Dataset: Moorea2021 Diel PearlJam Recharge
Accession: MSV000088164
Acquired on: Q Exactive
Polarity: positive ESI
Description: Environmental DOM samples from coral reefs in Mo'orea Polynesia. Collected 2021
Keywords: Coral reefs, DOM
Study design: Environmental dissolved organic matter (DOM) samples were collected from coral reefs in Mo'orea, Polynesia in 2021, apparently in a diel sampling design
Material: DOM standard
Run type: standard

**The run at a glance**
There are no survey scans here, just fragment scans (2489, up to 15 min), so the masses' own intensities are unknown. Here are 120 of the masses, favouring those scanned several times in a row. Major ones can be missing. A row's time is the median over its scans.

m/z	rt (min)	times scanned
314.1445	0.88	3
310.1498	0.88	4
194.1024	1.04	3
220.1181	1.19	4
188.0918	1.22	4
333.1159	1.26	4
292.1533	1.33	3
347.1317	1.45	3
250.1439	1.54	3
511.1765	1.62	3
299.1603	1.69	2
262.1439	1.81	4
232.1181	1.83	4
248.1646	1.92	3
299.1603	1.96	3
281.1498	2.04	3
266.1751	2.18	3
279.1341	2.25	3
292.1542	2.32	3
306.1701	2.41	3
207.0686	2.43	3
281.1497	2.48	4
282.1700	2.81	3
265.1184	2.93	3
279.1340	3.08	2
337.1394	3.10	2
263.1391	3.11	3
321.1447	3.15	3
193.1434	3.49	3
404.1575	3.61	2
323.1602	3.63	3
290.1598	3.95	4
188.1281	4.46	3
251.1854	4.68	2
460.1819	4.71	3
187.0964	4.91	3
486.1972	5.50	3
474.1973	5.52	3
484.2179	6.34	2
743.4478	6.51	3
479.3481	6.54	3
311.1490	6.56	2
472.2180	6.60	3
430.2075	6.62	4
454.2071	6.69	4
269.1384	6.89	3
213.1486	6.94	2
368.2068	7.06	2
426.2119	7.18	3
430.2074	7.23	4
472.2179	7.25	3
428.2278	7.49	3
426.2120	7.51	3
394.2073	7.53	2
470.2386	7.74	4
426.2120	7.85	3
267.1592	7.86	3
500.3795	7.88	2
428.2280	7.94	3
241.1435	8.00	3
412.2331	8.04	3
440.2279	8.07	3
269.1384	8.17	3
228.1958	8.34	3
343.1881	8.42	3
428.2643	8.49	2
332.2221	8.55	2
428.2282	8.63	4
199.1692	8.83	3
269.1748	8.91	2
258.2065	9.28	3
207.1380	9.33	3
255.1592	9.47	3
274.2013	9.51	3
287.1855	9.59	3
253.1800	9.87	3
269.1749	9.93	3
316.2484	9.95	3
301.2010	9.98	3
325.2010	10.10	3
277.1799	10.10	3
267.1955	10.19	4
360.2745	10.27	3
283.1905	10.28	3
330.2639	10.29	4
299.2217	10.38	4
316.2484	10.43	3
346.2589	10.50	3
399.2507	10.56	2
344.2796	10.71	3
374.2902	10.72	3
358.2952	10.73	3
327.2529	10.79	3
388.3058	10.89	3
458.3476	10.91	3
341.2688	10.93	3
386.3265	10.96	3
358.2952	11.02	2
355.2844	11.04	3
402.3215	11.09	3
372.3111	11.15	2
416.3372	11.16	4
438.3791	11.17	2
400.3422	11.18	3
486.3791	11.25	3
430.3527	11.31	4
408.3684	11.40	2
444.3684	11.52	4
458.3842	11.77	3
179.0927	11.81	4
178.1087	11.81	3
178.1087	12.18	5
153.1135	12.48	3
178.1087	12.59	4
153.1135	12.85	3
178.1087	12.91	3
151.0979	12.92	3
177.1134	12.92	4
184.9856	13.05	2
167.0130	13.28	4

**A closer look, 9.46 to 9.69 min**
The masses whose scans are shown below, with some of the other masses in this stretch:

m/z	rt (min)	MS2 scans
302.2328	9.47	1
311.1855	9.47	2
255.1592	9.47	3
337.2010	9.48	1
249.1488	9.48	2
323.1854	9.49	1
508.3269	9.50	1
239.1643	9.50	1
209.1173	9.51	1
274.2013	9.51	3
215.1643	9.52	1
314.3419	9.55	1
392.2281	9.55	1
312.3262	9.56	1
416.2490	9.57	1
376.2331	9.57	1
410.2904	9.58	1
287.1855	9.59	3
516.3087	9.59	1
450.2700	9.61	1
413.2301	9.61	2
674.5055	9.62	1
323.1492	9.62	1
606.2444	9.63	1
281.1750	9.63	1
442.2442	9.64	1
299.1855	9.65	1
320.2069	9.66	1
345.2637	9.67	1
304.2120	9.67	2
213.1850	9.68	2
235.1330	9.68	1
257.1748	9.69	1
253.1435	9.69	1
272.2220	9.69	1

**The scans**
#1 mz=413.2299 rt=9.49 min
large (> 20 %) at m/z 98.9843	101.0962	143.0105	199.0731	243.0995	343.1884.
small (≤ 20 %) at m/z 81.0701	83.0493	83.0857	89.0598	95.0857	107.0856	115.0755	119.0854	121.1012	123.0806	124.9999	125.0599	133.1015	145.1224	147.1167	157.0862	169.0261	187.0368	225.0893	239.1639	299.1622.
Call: C18H38O8P+; most likely C18H37O8P as [M+H]+. No structure assigned. Confidence 0.87.
Peak formulas, by exact mass: m/z 343.1884 C14H32O7P+ (C4H6O lost) | m/z 299.1622 C12H28O6P+ | m/z 243.0995 C8H20O6P+ | m/z 199.0731 C6H16O5P+ | m/z 187.0368 C4H12O6P+ | m/z 169.0261 C4H10O5P+ | m/z 157.0862 C8H13O3+ | m/z 143.0105 C2H8O5P+ | m/z 124.9999 C2H6O4P+ | m/z 115.0755 C6H11O2+ | m/z 101.0962 C6H13O+ | m/z 98.9843 H4O4P+ | m/z 89.0598 C4H9O2+ | m/z 83.0857 C6H11+
Structure candidates for C18H37O8P [M+H]+, most likely first: bis(2-butoxyethyl) 2-(4-oxobutoxy)ethyl phosphate, CCCCOCCOP(=O)(OCCOCCCC)OCCOCCCC=O: 7% | CCCCOCCOP(=O)(OCCOCCCC)OCCOCCC(C)=O (in silico): 7% | something else: 86%

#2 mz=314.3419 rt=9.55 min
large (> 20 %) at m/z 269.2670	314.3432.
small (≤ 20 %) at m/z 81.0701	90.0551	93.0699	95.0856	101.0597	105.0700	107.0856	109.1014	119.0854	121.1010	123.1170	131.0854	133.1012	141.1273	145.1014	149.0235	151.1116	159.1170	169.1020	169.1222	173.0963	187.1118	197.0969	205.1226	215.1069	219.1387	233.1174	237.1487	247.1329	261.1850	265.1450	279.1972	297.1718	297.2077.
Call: Fragments with one fitting formula: 109.1014 C8H13+, 107.0856 C8H11+, 105.0700 C8H9+, 101.0597 C5H9O2+, 95.0856 C7H11+, 93.0699 C7H9+, 90.0551 C3H8NO2+, 81.0701 C6H9+. No confident formula. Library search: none.

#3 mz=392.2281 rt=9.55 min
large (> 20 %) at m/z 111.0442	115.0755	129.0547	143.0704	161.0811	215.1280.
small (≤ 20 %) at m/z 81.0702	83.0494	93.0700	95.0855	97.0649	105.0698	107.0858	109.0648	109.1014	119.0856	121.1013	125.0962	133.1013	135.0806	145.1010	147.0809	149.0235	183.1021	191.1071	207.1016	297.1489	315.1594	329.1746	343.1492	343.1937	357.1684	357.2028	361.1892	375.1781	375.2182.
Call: C18H34NO8+; most likely C18H30O8 as [M+NH4]+. No structure assigned. Confidence 0.98.
Peak formulas, by exact mass: m/z 215.1280 C11H19O4+ | m/z 207.1016 C12H15O3+ | m/z 191.1071 C12H15O2+ | m/z 183.1021 C10H15O3+ | m/z 161.0811 C7H13O4+ | m/z 149.0235 C8H5O3+ | m/z 147.0809 C10H11O+ | m/z 145.1010 C11H13+ | m/z 143.0704 C7H11O3+ | m/z 135.0806 C9H11O+ | m/z 133.1013 C10H13+ | m/z 129.0547 C6H9O3+ | m/z 125.0962 C8H13O+ | m/z 121.1013 C9H13+ | m/z 119.0856 C9H11+ | m/z 115.0755 C6H11O2+ | m/z 111.0442 C6H7O2+ | m/z 109.1014 C8H13+ | m/z 109.0648 C7H9O+ | m/z 107.0858 C8H11+ | m/z 105.0698 C8H9+ | m/z 97.0649 C6H9O+ | m/z 95.0855 C7H11+ | m/z 93.0700 C7H9+ | m/z 83.0494 C5H7O+ | m/z 81.0702 C6H9+

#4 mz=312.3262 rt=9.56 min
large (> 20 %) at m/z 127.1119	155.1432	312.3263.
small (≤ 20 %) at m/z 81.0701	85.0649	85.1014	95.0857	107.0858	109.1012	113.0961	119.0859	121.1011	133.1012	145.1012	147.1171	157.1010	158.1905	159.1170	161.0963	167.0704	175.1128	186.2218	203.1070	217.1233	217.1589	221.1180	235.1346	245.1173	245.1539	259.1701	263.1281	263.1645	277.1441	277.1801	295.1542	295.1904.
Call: The ion is C20H42NO+. Confidence 0.99.
Peak formulas, by exact mass: m/z 312.3263 C20H42NO+ (precursor) | m/z 186.2218 C12H28N+ | m/z 158.1905 C10H24N+ | m/z 155.1432 C10H19O+ | m/z 127.1119 C8H15O+ | m/z 95.0857 C7H11+ | m/z 85.0649 C5H9O+

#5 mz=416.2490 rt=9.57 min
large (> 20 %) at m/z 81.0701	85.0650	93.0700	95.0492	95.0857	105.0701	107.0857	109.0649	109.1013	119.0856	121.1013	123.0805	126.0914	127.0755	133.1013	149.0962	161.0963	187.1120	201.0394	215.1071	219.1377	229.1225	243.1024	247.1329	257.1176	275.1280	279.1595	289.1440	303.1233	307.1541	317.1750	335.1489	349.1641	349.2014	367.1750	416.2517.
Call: [M+H]+ of C18H39O8P; a weak lead is bis(2-butoxyethyl) 2-(3-hydroxybutoxy)ethyl phosphate, CCCCOCCOP(=O)(OCCOCCCC)OCCOCCC(C)O or something close to it. The selected precursor is its M+1 isotope peak. Confidence 0.60.

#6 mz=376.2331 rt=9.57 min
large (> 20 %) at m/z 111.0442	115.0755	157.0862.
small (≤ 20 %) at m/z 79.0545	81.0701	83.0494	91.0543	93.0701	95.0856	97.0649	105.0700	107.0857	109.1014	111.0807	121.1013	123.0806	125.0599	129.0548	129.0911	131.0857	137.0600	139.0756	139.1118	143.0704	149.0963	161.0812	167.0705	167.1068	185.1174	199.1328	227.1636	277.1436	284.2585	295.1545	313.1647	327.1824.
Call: C18H34NO7+; most likely C18H30O7 as [M+NH4]+. No structure assigned. Confidence 0.97.
Peak formulas, by exact mass: m/z 313.1647 C16H25O6+ | m/z 295.1545 C16H23O5+ | m/z 277.1436 C16H21O4+ | m/z 199.1328 C11H19O3+ | m/z 185.1174 C10H17O3+ | m/z 167.1068 C10H15O2+ | m/z 167.0705 C9H11O3+ | m/z 161.0812 C7H13O4+ | m/z 157.0862 C8H13O3+ | m/z 149.0963 C10H13O+ | m/z 143.0704 C7H11O3+ | m/z 139.1118 C9H15O+ | m/z 139.0756 C8H11O2+ | m/z 129.0548 C6H9O3+ | m/z 125.0599 C7H9O2+ | m/z 121.1013 C9H13+ | m/z 115.0755 C6H11O2+ | m/z 111.0442 C6H7O2+ | m/z 107.0857 C8H11+ | m/z 97.0649 C6H9O+ | m/z 91.0543 C7H7+ | m/z 83.0494 C5H7O+ | m/z 81.0701 C6H9+ | m/z 79.0545 C6H7+

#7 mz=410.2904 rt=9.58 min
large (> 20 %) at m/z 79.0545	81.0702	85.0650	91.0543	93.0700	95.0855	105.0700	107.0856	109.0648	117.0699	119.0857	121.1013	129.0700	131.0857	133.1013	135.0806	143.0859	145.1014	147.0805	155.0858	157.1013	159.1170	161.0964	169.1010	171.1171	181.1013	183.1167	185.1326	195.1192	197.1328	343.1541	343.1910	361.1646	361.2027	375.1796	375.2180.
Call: C23H40NO5+; most likely C23H36O5 as [M+NH4]+. No structure assigned. Confidence 0.99.
Peak formulas, by exact mass: m/z 197.1328 C15H17+ | m/z 185.1326 C14H17+ | m/z 183.1167 C14H15+ | m/z 181.1013 C14H13+ | m/z 171.1171 C13H15+ | m/z 169.1010 C13H13+ | m/z 161.0964 C11H13O+ | m/z 159.1170 C12H15+ | m/z 157.1013 C12H13+ | m/z 155.0858 C12H11+ | m/z 147.0805 C10H11O+ | m/z 145.1014 C11H13+ | m/z 143.0859 C11H11+ | m/z 135.0806 C9H11O+ | m/z 133.1013 C10H13+ | m/z 131.0857 C10H11+ | m/z 129.0700 C10H9+ | m/z 121.1013 C9H13+ | m/z 119.0857 C9H11+ | m/z 117.0699 C9H9+ | m/z 109.0648 C7H9O+ | m/z 107.0856 C8H11+ | m/z 105.0700 C8H9+ | m/z 95.0855 C7H11+ | m/z 93.0700 C7H9+ | m/z 91.0543 C7H7+ | m/z 85.0650 C5H9O+ | m/z 81.0702 C6H9+ | m/z 79.0545 C6H7+

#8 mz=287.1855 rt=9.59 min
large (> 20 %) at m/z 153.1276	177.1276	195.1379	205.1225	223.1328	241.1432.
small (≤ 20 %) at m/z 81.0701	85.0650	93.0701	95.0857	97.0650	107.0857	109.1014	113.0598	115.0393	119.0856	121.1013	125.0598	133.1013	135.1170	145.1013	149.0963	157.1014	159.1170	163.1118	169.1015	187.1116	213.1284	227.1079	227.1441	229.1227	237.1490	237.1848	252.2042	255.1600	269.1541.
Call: C15H27O5+; most likely C15H26O5 as [M+H]+. No structure assigned. Confidence 0.97.
Peak formulas, by exact mass: m/z 255.1600 C14H23O4+ (CH4O lost) | m/z 241.1432 C13H21O4+ (C2H6O lost) | m/z 237.1490 C14H21O3+ | m/z 223.1328 C13H19O3+ | m/z 205.1225 C13H17O2+ | m/z 195.1379 C12H19O2+ (C3H8O3 lost) | m/z 187.1116 C13H15O+ | m/z 177.1276 C12H17O+ | m/z 169.1015 C13H13+ | m/z 159.1170 C12H15+ | m/z 157.1014 C12H13+ | m/z 153.1276 C10H17O+ | m/z 149.0963 C10H13O+ | m/z 145.1013 C11H13+ | m/z 135.1170 C10H15+ | m/z 133.1013 C10H13+ | m/z 125.0598 C7H9O2+ | m/z 121.1013 C9H13+ | m/z 119.0856 C9H11+ | m/z 115.0393 C5H7O3+ | m/z 113.0598 C6H9O2+ | m/z 109.1014 C8H13+ | m/z 107.0857 C8H11+ | m/z 97.0650 C6H9O+ | m/z 95.0857 C7H11+ | m/z 93.0701 C7H9+ | m/z 85.0650 C5H9O+ | m/z 81.0701 C6H9+

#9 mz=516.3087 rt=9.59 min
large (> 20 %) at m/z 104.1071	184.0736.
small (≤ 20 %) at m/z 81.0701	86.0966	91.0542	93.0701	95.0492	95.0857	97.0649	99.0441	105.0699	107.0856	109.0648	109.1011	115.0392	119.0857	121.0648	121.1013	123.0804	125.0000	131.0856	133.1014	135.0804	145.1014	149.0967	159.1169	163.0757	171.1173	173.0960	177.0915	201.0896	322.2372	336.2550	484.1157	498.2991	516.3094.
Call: Fragments are those of a lysophosphatidylcholine. Mass fits LPC 18:4, C26H46NO7P, as [M+H]+.
Peak formulas, by exact mass: m/z 516.3094 C26H47NO7P+ (precursor) | m/z 498.2991 C26H45NO6P+ (H2O lost) | m/z 184.0736 C5H15NO4P+ | m/z 125.0000 C2H6O4P+ | m/z 104.1071 C5H14NO+ | m/z 86.0966 C5H12N+

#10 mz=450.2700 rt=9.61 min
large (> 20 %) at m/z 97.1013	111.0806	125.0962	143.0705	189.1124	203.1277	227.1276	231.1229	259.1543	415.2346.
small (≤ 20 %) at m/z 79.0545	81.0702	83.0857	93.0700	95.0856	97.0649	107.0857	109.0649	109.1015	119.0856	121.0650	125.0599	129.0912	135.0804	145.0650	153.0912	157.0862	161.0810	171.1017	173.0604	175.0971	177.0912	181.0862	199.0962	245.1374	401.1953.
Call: Ion formula probably C21H40NO9+.
Peak formulas, by exact mass: m/z 259.1543 C13H23O5+ | m/z 231.1229 C11H19O5+ | m/z 227.1276 C12H19O4+ | m/z 203.1277 C10H19O4+ | m/z 199.0962 C10H15O4+ | m/z 189.1124 C9H17O4+ | m/z 181.0862 C10H13O3+ | m/z 177.0912 C11H13O2+ | m/z 175.0971 C8H15O4+ | m/z 173.0604 C11H9O2+ | m/z 171.1017 C9H15O3+ | m/z 161.0810 C7H13O4+ | m/z 157.0862 C8H13O3+ | m/z 153.0912 C9H13O2+ | m/z 145.0650 C10H9O+ | m/z 143.0705 C7H11O3+ | m/z 135.0804 C9H11O+ | m/z 129.0912 C7H13O2+ | m/z 125.0962 C8H13O+ | m/z 125.0599 C7H9O2+ | m/z 121.0650 C8H9O+ | m/z 119.0856 C9H11+ | m/z 111.0806 C7H11O+ | m/z 109.1015 C8H13+ | m/z 109.0649 C7H9O+ | m/z 107.0857 C8H11+ | m/z 97.1013 C7H13+ | m/z 97.0649 C6H9O+ | m/z 95.0856 C7H11+ | m/z 93.0700 C7H9+ | m/z 83.0857 C6H11+ | m/z 81.0702 C6H9+ | m/z 79.0545 C6H7+

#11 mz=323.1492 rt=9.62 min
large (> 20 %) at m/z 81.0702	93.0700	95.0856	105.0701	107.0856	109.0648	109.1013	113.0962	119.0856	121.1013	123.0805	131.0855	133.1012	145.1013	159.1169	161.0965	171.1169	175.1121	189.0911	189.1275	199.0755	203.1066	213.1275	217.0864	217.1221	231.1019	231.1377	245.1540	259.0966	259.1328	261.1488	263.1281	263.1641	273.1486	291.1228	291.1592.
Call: The ion is C17H23O6+. Confidence 1.00.
Peak formulas, by exact mass: m/z 291.1228 C16H19O5+ (CH4O lost) | m/z 263.1281 C15H19O4+ (C2H4O2 lost) | m/z 261.1488 C16H21O3+ (CH2O3 lost) | m/z 259.1328 C16H19O3+ (CH2O2 + H2O lost) | m/z 259.0966 C15H15O4+ | m/z 245.1540 C16H21O2+ (CH2O4 lost) | m/z 231.1377 C15H19O2+ (C2H4O4 lost) | m/z 231.1019 C14H15O3+ (C3H8O3 lost) | m/z 217.1221 C14H17O2+ | m/z 217.0864 C13H13O3+ | m/z 213.1275 C15H17O+ | m/z 203.1066 C13H15O2+ | m/z 189.1275 C13H17O+ | m/z 189.0911 C12H13O2+ | m/z 175.1121 C12H15O+ | m/z 171.1169 C13H15+ | m/z 161.0965 C11H13O+ | m/z 159.1169 C12H15+ | m/z 145.1013 C11H13+ | m/z 133.1012 C10H13+ | m/z 131.0855 C10H11+ | m/z 123.0805 C8H11O+ | m/z 121.1013 C9H13+ | m/z 119.0856 C9H11+ | m/z 113.0962 C7H13O+ | m/z 109.1013 C8H13+ | m/z 109.0648 C7H9O+ | m/z 107.0856 C8H11+ | m/z 105.0701 C8H9+ | m/z 95.0856 C7H11+ | m/z 93.0700 C7H9+ | m/z 81.0702 C6H9+

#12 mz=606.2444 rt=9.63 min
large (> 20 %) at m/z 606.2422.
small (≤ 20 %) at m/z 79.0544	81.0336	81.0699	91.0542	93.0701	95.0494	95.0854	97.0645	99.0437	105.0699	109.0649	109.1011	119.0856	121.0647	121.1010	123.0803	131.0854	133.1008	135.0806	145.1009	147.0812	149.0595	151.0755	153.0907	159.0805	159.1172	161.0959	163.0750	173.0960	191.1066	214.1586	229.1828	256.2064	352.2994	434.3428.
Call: Fragments with one fitting formula: 161.0959 C11H13O+, 159.1172 C12H15+, 151.0755 C9H11O2+, 145.1009 C11H13+, 135.0806 C9H11O+, 131.0854 C10H11+, 123.0803 C8H11O+, 121.1010 C9H13+, 121.0647 C8H9O+, 119.0856 C9H11+, 109.1011 C8H13+, 109.0649 C7H9O+, 105.0699 C8H9+, 99.0437 C5H7O2+, 97.0645 C6H9O+, 95.0854 C7H11+, 95.0494 C6H7O+, 93.0701 C7H9+, 91.0542 C7H7+, 81.0699 C6H9+, 81.0336 C5H5O+, 79.0544 C6H7+. Commonly read as 91.0542 (benzyl or tropylium), though other structures fit. Ranked ion formulas (unconfirmed): C23H46NO13P2+ 0.23. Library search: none.

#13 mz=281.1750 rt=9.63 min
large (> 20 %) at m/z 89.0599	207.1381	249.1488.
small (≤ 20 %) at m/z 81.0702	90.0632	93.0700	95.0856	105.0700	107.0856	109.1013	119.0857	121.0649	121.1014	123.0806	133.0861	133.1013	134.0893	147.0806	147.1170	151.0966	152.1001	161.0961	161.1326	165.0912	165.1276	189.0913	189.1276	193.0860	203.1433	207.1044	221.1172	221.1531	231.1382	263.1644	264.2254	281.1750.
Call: The ion is C16H25O4+. Confidence 1.00.
Peak formulas, by exact mass: m/z 281.1750 C16H25O4+ (precursor) | m/z 263.1644 C16H23O3+ (H2O lost) | m/z 249.1488 C15H21O3+ (CH4O lost) | m/z 231.1382 C15H19O2+ | m/z 221.1531 C14H21O2+ (C2H4O2 lost) | m/z 221.1172 C13H17O3+ (C3H8O lost) | m/z 207.1381 C13H19O2+ (C3H6O2 lost) | m/z 203.1433 C14H19O+ (C2H6O3 lost) | m/z 189.1276 C13H17O+ (C3H8O3 lost) | m/z 165.1276 C11H17O+ | m/z 165.0912 C10H13O2+ | m/z 161.1326 C12H17+ | m/z 151.0966 C6H15O4+ | m/z 147.1170 C11H15+ | m/z 147.0806 C10H11O+ | m/z 133.1013 C10H13+ | m/z 121.1014 C9H13+ | m/z 119.0857 C9H11+ | m/z 109.1013 C8H13+ | m/z 107.0856 C8H11+ | m/z 95.0856 C7H11+

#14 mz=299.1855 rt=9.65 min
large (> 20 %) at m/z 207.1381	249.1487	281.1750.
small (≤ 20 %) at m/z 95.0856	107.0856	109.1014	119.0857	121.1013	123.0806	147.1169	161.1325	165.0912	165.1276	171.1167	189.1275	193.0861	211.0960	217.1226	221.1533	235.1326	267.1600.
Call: The ion is C16H27O5+. Confidence 1.00.
Peak formulas, by exact mass: m/z 281.1750 C16H25O4+ (H2O lost) | m/z 249.1487 C15H21O3+ | m/z 207.1381 C13H19O2+ (C3H8O3 lost) | m/z 165.0912 C10H13O2+

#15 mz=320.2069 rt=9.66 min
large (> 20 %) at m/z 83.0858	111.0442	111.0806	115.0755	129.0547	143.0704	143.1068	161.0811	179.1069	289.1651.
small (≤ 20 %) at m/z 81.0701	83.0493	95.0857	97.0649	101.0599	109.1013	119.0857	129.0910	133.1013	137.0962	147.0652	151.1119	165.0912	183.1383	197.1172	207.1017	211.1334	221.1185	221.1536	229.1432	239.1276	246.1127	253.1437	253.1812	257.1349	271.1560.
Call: C15H30NO6+; most likely C15H26O6 as [M+NH4]+. No structure assigned. Confidence 0.99.
Peak formulas, by exact mass: m/z 289.1651 C14H25O6+ (CH5N lost) | m/z 253.1437 C14H21O4+ | m/z 239.1276 C13H19O4+ | m/z 229.1432 C12H21O4+ (C3H9NO2 lost) | m/z 221.1536 C14H21O2+ | m/z 211.1334 C12H19O3+ | m/z 207.1017 C12H15O3+ | m/z 183.1383 C11H19O2+ | m/z 165.0912 C10H13O2+ | m/z 161.0811 C7H13O4+ | m/z 151.1119 C10H15O+ | m/z 147.0652 C6H11O4+ | m/z 143.1068 C8H15O2+ | m/z 143.0704 C7H11O3+ | m/z 137.0962 C9H13O+ | m/z 133.1013 C10H13+ | m/z 129.0910 C7H13O2+ | m/z 129.0547 C6H9O3+ | m/z 119.0857 C9H11+ | m/z 115.0755 C6H11O2+ | m/z 111.0806 C7H11O+ | m/z 111.0442 C6H7O2+ | m/z 109.1013 C8H13+ | m/z 101.0599 C5H9O2+ | m/z 97.0649 C6H9O+ | m/z 95.0857 C7H11+ | m/z 83.0858 C6H11+ | m/z 83.0493 C5H7O+ | m/z 81.0701 C6H9+

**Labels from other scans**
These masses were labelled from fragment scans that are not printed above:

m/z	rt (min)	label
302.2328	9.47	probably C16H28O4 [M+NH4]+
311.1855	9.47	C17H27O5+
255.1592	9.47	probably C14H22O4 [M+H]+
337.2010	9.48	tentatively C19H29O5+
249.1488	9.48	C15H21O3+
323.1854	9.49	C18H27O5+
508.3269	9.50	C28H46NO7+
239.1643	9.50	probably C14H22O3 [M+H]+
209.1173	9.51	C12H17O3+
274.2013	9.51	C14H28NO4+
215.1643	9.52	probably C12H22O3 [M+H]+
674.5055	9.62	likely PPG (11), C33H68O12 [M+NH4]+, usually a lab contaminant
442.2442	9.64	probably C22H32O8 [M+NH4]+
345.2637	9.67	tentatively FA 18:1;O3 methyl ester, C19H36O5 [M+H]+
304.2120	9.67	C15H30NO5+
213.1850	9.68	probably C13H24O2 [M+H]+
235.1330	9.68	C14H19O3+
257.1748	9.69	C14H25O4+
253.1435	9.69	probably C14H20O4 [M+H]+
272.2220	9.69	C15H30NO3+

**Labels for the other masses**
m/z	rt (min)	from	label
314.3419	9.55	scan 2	no label
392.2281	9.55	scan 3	probably C18H30O8 [M+NH4]+
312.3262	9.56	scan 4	C20H42NO+
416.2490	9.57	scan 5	perhaps an isotope peak of C18H40O8P+
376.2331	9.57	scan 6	probably C18H30O7 [M+NH4]+
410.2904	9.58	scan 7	probably C23H36O5 [M+NH4]+
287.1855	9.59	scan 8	probably C15H26O5 [M+H]+
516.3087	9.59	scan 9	LPC 18:4, C26H46NO7P [M+H]+
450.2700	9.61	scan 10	tentatively C21H40NO9+
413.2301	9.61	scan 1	probably C18H37O8P [M+H]+
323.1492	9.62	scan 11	C17H23O6+
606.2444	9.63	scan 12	no label
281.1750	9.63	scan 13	C16H25O4+
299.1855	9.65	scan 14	C16H27O5+
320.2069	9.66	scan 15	probably C15H26O6 [M+NH4]+